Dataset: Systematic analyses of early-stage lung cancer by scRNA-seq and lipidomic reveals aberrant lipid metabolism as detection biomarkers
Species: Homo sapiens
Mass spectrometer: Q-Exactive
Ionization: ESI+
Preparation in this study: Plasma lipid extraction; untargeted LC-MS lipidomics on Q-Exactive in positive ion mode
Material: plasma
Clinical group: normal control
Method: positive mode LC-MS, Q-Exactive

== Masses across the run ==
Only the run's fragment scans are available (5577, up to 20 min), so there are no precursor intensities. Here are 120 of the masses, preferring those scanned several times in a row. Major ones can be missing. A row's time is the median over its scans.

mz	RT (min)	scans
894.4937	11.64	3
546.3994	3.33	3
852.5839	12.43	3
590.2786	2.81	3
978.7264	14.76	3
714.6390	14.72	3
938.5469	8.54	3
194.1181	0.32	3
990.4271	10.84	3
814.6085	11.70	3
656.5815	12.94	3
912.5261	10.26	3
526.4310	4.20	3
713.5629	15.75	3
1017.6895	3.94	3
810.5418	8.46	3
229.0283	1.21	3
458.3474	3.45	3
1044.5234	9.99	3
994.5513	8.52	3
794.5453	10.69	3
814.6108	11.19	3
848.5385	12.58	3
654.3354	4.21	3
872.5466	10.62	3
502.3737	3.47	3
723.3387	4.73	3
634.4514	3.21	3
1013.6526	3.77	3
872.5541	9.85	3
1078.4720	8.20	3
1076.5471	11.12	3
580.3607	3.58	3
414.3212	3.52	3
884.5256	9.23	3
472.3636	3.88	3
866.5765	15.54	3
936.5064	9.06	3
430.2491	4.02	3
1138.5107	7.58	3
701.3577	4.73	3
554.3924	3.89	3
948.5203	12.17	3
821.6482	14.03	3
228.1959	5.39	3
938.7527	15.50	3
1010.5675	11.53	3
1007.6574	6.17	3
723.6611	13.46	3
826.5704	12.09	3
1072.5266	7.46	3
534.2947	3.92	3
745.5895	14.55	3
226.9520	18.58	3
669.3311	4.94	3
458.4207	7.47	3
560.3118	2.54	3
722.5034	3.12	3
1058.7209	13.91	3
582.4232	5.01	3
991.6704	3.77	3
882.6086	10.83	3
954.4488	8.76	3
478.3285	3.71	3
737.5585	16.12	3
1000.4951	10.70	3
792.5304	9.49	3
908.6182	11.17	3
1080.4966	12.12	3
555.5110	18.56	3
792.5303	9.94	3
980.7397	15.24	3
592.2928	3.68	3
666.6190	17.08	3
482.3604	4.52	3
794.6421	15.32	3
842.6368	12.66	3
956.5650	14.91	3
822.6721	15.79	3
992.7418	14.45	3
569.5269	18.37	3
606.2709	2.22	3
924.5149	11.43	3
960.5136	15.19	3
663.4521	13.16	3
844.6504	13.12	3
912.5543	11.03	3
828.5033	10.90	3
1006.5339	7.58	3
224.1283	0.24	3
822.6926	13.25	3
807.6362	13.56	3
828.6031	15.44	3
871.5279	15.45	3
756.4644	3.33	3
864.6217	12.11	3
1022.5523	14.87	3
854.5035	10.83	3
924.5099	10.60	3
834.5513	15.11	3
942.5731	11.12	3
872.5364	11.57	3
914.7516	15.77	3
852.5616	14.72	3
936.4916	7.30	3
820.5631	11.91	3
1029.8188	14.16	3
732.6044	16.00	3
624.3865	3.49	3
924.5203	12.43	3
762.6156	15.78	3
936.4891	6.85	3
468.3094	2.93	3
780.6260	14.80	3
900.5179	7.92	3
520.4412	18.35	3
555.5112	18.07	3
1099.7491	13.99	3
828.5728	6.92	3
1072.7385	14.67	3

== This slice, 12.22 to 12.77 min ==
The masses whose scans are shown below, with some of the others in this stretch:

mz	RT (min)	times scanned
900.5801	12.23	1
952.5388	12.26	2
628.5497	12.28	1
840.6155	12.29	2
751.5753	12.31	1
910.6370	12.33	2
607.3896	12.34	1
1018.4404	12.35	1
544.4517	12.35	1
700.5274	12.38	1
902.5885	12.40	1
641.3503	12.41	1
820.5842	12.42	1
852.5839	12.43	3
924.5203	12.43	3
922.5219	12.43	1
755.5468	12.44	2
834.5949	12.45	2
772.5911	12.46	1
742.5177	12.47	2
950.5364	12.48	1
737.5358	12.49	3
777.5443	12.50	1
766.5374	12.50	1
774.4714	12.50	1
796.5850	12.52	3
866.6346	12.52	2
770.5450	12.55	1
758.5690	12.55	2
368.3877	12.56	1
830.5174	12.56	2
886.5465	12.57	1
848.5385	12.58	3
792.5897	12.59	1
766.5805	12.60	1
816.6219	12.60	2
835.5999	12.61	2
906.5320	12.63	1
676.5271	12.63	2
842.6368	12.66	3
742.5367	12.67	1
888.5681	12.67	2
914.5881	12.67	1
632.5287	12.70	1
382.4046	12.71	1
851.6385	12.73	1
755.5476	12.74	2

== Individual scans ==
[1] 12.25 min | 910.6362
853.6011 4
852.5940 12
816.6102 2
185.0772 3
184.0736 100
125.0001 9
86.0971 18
Lipid: PC 46:10 (C54H88NO8P, [M+H]+).
Peak formulas, by exact mass:
- 86.0971: C5H12N+
- 125.0001: C2H6O4P+
- 852.5940: C51H83NO7P+ loss of C3H6O

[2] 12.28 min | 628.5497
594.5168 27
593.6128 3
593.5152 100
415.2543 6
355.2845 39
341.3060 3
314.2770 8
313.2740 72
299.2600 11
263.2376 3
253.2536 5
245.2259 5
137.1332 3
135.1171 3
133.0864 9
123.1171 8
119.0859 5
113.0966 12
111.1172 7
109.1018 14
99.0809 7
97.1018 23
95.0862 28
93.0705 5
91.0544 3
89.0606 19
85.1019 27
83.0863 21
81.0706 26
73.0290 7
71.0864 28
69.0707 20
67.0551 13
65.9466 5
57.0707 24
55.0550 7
Tentative composition C37H74NO6+.
Peak formulas, by exact mass:
- 55.0550: C4H7+
- 57.0707: C4H9+
- 67.0551: C5H7+
- 69.0707: C5H9+
- 71.0864: C5H11+
- 73.0290: C3H5O2+
- 81.0706: C6H9+
- 83.0863: C6H11+
- 85.1019: C6H13+
- 93.0705: C7H9+
- 95.0862: C7H11+
- 97.1018: C7H13+
- 99.0809: C6H11O+
- 109.1018: C8H13+
- 111.1172: C8H15+
- 113.0966: C7H13O+
- 119.0859: C9H11+
- 123.1171: C9H15+
- 245.2259: C18H29+
- 253.2536: C17H33O+
- 299.2600: C18H35O3+
- 313.2740: C19H37O3+
- 355.2845: C21H39O4+
- 593.5152: C37H69O5+ loss of H2O + NH3

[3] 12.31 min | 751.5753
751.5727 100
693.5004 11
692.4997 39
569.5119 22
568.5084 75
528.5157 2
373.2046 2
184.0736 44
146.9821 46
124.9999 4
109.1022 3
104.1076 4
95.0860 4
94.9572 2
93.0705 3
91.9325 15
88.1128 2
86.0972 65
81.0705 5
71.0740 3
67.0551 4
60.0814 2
C41H81N2NaO6P+; most likely C41H81N2O6P as [M+Na]+. No structure assigned. (p = 0.98). Class: Sphingolipids.
Peak formulas, by exact mass:
- 67.0551: C5H7+
- 81.0705: C6H9+
- 86.0972: C5H12N+
- 95.0860: C7H11+
- 104.1076: C5H14NO+
- 146.9821: C2H5NaO4P+
- 692.4997: C38H72NNaO6P+ loss of C3H9N
- 751.5727: C41H81N2NaO6P+ (precursor)

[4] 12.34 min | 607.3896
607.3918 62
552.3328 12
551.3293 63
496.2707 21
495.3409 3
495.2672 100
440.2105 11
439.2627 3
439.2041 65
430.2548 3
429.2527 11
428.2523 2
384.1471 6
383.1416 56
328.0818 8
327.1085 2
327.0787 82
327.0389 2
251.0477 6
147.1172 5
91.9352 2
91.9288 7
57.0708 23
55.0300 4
C38H56O4P+; most likely C38H55O4P as [M+H]+. No structure assigned. (p = 0.95). Class: Organic phosphoric acids and derivatives.
Peak formulas, by exact mass:
- 57.0708: C4H9+
- 147.1172: C11H15+
- 251.0477: C12H12O4P+
- 327.0787: C18H16O4P+
- 383.1416: C22H24O4P+
- 439.2041: C26H32O4P+
- 440.2105: C26H33O4P+•
- 495.2672: C30H40O4P+
- 551.3293: C34H48O4P+ loss of C4H8
- 607.3918: C38H56O4P+ (precursor)
Ranked candidates for C38H55O4P [M+H]+:
- CC(C)(C)c1ccc(OP(=O)(Oc2ccc(C(C)(C)C)cc2C(C)(C)C)Oc2ccc(C(C)(C)C)cc2C(C)(C)C)cc1 (in silico): 0.15
- (2-tert-butylphenyl) bis(2,4-ditert-butylphenyl) phosphate, CC(C)(C)c1ccc(OP(=O)(Oc2ccccc2C(C)(C)C)Oc2ccc(C(C)(C)C)cc2C(C)(C)C)c(C(C)(C)C)c1: 0.14
- not listed: 0.71

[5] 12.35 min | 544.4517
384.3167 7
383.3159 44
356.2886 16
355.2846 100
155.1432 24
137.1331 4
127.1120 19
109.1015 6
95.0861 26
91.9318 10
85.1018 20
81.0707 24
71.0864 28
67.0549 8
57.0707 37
C31H62NO6+; most likely C31H58O6 as [M+NH4]+. No structure assigned. (p = 1.00). Class: Glycerolipids.
Peak formulas, by exact mass:
- 57.0707: C4H9+
- 67.0549: C5H7+
- 71.0864: C5H11+
- 81.0707: C6H9+
- 85.1018: C6H13+
- 95.0861: C7H11+
- 109.1015: C8H13+
- 127.1120: C8H15O+
- 137.1331: C10H17+
- 155.1432: C10H19O+
- 355.2846: C21H39O4+
- 383.3159: C23H43O4+

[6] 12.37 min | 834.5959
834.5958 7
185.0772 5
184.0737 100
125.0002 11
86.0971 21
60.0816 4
[M+H]+ of PC 40:6, C48H84NO8P (rule-based lipid annotation). Only the total of carbons and double bonds is known.
Peak formulas, by exact mass:
- 60.0816: C3H10N+
- 86.0971: C5H12N+
- 125.0002: C2H6O4P+
- 834.5958: C48H85NO8P+ (precursor)

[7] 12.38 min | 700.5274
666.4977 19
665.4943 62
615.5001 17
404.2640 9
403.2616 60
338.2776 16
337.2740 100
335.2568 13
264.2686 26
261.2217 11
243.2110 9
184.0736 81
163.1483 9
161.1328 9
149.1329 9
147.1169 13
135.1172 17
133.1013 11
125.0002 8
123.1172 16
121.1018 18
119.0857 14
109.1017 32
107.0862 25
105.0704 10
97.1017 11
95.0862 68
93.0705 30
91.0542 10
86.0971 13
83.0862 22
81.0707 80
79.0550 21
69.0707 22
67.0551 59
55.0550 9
Composition C39H75NO7P+; not identified further. (p = 0.92). Class: Glycerophospholipids.
Peak formulas, by exact mass:
- 55.0550: C4H7+
- 67.0551: C5H7+
- 69.0707: C5H9+
- 79.0550: C6H7+
- 81.0707: C6H9+
- 83.0862: C6H11+
- 86.0971: C5H12N+
- 91.0542: C7H7+
- 93.0705: C7H9+
- 95.0862: C7H11+
- 97.1017: C7H13+
- 105.0704: C8H9+
- 107.0862: C8H11+
- 109.1017: C8H13+
- 119.0857: C9H11+
- 121.1018: C9H13+
- 123.1172: C9H15+
- 125.0002: C2H6O4P+
- 133.1013: C10H13+
- 135.1172: C10H15+
- 147.1169: C11H15+
- 149.1329: C11H17+
- 161.1328: C12H17+
- 163.1483: C12H19+
- 243.2110: C18H27+
- 261.2217: C18H29O+
- 264.2686: C18H34N+
- 337.2740: C21H37O3+
- 403.2616: C21H40O5P+
- 665.4943: C39H70O6P+ loss of H2O + NH3

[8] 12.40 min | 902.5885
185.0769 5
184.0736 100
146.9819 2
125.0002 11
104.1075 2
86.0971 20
Composition C49H86NNaO10P+; not identified further. Another ion of the same compound would help confirm this. (p = 0.91).
Peak formulas, by exact mass:
- 86.0971: C5H12N+

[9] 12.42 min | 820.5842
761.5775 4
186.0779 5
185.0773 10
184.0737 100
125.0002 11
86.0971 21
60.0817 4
Composition C47H83NO8P+; not identified further. (p = 0.99). Class: Glycerophospholipids.
Peak formulas, by exact mass:
- 86.0971: C5H12N+
- 125.0002: C2H6O4P+

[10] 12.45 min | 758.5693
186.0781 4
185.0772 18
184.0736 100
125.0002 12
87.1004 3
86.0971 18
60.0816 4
PC 34:2, C42H80NO8P, [M+H]+; phosphatidylcholine by its class-specific fragments.
Peak formulas, by exact mass:
- 60.0816: C3H10N+
- 86.0971: C5H12N+
- 125.0002: C2H6O4P+

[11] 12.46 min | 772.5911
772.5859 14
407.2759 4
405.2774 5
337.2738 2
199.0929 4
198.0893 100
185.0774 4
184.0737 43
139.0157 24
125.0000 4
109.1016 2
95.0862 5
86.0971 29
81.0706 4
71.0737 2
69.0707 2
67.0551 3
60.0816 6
Composition C43H83NO8P+; not identified further. (p = 0.99). Class: Glycerophospholipids.
Peak formulas, by exact mass:
- 60.0816: C3H10N+
- 81.0706: C6H9+
- 86.0971: C5H12N+
- 95.0862: C7H11+
- 139.0157: C3H8O4P+
- 198.0893: C6H17NO4P+
- 405.2774: C21H42O5P+
- 772.5859: C43H83NO8P+ (precursor)
Ranked candidates for C43H83NO8P [M]+:
- CCCCCC=CCC=CCCCCCCCC(=O)OC(COC(=O)CCCCCCCCCCCCCCC)COP(=O)(OC)OCC[N+](C)(C)C (in silico): 0.16
- not listed: 0.84

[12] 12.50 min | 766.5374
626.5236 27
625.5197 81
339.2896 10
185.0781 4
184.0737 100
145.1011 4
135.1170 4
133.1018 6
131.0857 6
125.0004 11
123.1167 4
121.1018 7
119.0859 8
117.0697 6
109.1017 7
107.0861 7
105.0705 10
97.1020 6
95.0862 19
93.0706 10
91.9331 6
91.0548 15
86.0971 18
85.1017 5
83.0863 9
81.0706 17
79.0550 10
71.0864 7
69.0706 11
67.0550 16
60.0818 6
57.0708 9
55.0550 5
Composition C43H77NO8P+; not identified further. (p = 0.98). Class: Glycerophospholipids.
Peak formulas, by exact mass:
- 55.0550: C4H7+
- 57.0708: C4H9+
- 60.0818: C3H10N+
- 67.0550: C5H7+
- 69.0706: C5H9+
- 71.0864: C5H11+
- 79.0550: C6H7+
- 81.0706: C6H9+
- 83.0863: C6H11+
- 85.1017: C6H13+
- 86.0971: C5H12N+
- 91.0548: C7H7+
- 93.0706: C7H9+
- 95.0862: C7H11+
- 97.1020: C7H13+
- 105.0705: C8H9+
- 107.0861: C8H11+
- 109.1017: C8H13+
- 117.0697: C9H9+
- 119.0859: C9H11+
- 121.1018: C9H13+
- 125.0004: C2H6O4P+
- 131.0857: C10H11+
- 133.1018: C10H13+
- 135.1170: C10H15+
- 339.2896: C21H39O3+

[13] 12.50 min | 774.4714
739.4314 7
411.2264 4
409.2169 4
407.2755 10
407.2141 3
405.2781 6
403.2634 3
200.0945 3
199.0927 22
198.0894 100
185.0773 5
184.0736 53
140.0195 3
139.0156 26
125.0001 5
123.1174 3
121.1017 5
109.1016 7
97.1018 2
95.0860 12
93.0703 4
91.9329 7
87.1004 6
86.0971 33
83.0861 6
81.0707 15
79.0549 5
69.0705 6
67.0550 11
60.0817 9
Low-mass fragments fit 109.1016 C8H13+, 95.0860 C7H11+, 86.0971 C5H12N+, 83.0861 C6H11+, 81.0707 C6H9+, 69.0705 C5H9+, 67.0550 C5H7+, 60.0817 C3H10N+.

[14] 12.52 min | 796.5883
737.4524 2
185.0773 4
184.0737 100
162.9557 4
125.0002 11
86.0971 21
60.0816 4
Composition C45H83NO8P+; not identified further. (p = 0.94). Class: Glycerophospholipids.
Peak formulas, by exact mass:
- 86.0971: C5H12N+
- 125.0002: C2H6O4P+

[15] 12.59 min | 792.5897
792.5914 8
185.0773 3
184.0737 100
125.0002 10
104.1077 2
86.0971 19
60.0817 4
Lipid: PC O-38:6 (C46H82NO7P, [M+H]+). Sum composition; the individual chains are not resolved.
Peak formulas, by exact mass:
- 86.0971: C5H12N+
- 125.0002: C2H6O4P+
- 792.5914: C46H83NO7P+ (precursor)

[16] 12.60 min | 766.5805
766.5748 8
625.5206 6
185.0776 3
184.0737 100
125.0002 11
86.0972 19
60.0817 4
Composition C44H81NO7P+; not identified further. (p = 0.99). Class: Glycerophospholipids.
Peak formulas, by exact mass:
- 86.0972: C5H12N+
- 125.0002: C2H6O4P+
- 766.5748: C44H81NO7P+ (precursor)

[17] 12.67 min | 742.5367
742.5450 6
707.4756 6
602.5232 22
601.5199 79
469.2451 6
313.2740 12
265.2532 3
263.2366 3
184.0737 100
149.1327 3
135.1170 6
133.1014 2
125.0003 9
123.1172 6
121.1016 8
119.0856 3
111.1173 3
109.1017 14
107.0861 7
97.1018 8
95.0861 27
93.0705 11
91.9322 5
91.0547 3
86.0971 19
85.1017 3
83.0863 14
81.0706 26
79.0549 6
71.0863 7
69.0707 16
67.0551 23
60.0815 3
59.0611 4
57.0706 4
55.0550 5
Composition C41H77NO8P+; not identified further. (p = 1.00).
Peak formulas, by exact mass:
- 55.0550: C4H7+
- 67.0551: C5H7+
- 69.0707: C5H9+
- 71.0863: C5H11+
- 79.0549: C6H7+
- 81.0706: C6H9+
- 83.0863: C6H11+
- 86.0971: C5H12N+
- 93.0705: C7H9+
- 95.0861: C7H11+
- 97.1018: C7H13+
- 107.0861: C8H11+
- 109.1017: C8H13+
- 121.1016: C9H13+
- 123.1172: C9H15+
- 125.0003: C2H6O4P+
- 135.1170: C10H15+
- 313.2740: C19H37O3+
- 601.5199: C39H69O4+
- 742.5450: C41H77NO8P+ (precursor)

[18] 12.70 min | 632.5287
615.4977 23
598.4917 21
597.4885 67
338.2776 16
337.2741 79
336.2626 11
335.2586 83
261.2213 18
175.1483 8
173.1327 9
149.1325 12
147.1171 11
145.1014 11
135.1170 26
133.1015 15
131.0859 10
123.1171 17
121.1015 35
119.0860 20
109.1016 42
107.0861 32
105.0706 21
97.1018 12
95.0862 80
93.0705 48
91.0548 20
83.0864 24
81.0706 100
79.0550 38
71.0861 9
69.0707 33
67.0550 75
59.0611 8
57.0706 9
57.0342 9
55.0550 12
Tentative composition C39H70NO5+.
Peak formulas, by exact mass:
- 55.0550: C4H7+
- 57.0342: C3H5O+
- 57.0706: C4H9+
- 67.0550: C5H7+
- 69.0707: C5H9+
- 71.0861: C5H11+
- 79.0550: C6H7+
- 81.0706: C6H9+
- 83.0864: C6H11+
- 91.0548: C7H7+
- 93.0705: C7H9+
- 95.0862: C7H11+
- 97.1018: C7H13+
- 105.0706: C8H9+
- 107.0861: C8H11+
- 109.1016: C8H13+
- 119.0860: C9H11+
- 121.1015: C9H13+
- 123.1171: C9H15+
- 131.0859: C10H11+
- 133.1015: C10H13+
- 135.1170: C10H15+
- 145.1014: C11H13+
- 147.1171: C11H15+
- 149.1325: C11H17+
- 173.1327: C13H17+
- 175.1483: C13H19+
- 261.2213: C18H29O+
- 335.2586: C21H35O3+
- 337.2741: C21H37O3+
- 597.4885: C39H65O4+ loss of H2O + NH3
- 615.4977: C39H67O5+ loss of NH3

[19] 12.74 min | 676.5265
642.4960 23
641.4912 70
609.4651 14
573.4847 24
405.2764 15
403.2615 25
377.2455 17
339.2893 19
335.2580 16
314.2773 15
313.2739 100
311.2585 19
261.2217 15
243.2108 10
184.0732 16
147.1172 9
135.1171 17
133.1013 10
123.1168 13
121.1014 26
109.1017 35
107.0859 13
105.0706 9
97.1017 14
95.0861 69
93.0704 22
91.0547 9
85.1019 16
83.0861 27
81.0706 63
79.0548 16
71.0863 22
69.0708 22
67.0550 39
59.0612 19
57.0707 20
Candidate ion formulas, none certain: C39H70N3O6+, score 0.09. Losses from the precursor: H2O + NH3 to 641.4912. Low-mass fragments fit 147.1172 C11H15+, 135.1171 C10H15+, 133.1013 C10H13+, 121.1014 C9H13+, 109.1017 C8H13+, 107.0859 C8H11+, 105.0706 C8H9+, 97.1017 C7H13+, 95.0861 C7H11+, 93.0704 C7H9+, 91.0547 C7H7+, 85.1019 C6H13+, 83.0861 C6H11+, 81.0706 C6H9+, 79.0548 C6H7+, 71.0863 C5H11+, 69.0708 C5H9+, 67.0550 C5H7+, 59.0612 C2H7N2+, 57.0707 C4H9+.

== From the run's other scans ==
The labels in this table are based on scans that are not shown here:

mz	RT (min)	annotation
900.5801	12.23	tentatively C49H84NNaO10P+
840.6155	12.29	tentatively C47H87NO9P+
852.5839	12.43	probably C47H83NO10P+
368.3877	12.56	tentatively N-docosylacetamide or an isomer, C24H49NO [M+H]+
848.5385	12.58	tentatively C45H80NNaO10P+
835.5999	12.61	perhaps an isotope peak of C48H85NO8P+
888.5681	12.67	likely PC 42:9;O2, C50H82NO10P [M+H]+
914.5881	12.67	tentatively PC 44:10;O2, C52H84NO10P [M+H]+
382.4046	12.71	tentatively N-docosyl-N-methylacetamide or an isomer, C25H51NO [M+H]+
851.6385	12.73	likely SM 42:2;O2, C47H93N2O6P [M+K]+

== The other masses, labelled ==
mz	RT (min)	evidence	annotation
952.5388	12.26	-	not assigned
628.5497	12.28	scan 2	tentatively C37H74NO6+
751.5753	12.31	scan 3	probably C41H81N2O6P [M+Na]+
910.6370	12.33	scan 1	PC 46:10, C54H88NO8P [M+H]+
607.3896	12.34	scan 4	probably C38H55O4P [M+H]+
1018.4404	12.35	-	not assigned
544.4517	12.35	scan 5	probably C31H58O6 [M+NH4]+
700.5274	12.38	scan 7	C39H75NO7P+
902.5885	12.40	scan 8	probably C49H86NNaO10P+
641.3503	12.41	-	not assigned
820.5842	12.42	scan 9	C47H83NO8P+
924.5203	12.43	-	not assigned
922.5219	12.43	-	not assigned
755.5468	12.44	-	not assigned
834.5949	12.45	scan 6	PC 40:6, C48H84NO8P [M+H]+
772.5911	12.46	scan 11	C43H83NO8P+
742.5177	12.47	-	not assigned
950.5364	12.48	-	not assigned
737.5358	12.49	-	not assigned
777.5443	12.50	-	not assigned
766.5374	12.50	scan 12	C43H77NO8P+
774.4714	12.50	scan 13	not assigned
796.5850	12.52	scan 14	C45H83NO8P+
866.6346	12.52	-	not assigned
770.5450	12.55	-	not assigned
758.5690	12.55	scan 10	PC 34:2, C42H80NO8P [M+H]+
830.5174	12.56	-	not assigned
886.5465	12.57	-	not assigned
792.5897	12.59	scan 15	PC O-38:6, C46H82NO7P [M+H]+
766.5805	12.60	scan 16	C44H81NO7P+
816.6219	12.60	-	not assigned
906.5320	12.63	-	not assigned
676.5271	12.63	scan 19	not assigned
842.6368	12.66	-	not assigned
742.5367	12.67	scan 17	C41H77NO8P+
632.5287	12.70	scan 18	tentatively C39H70NO5+
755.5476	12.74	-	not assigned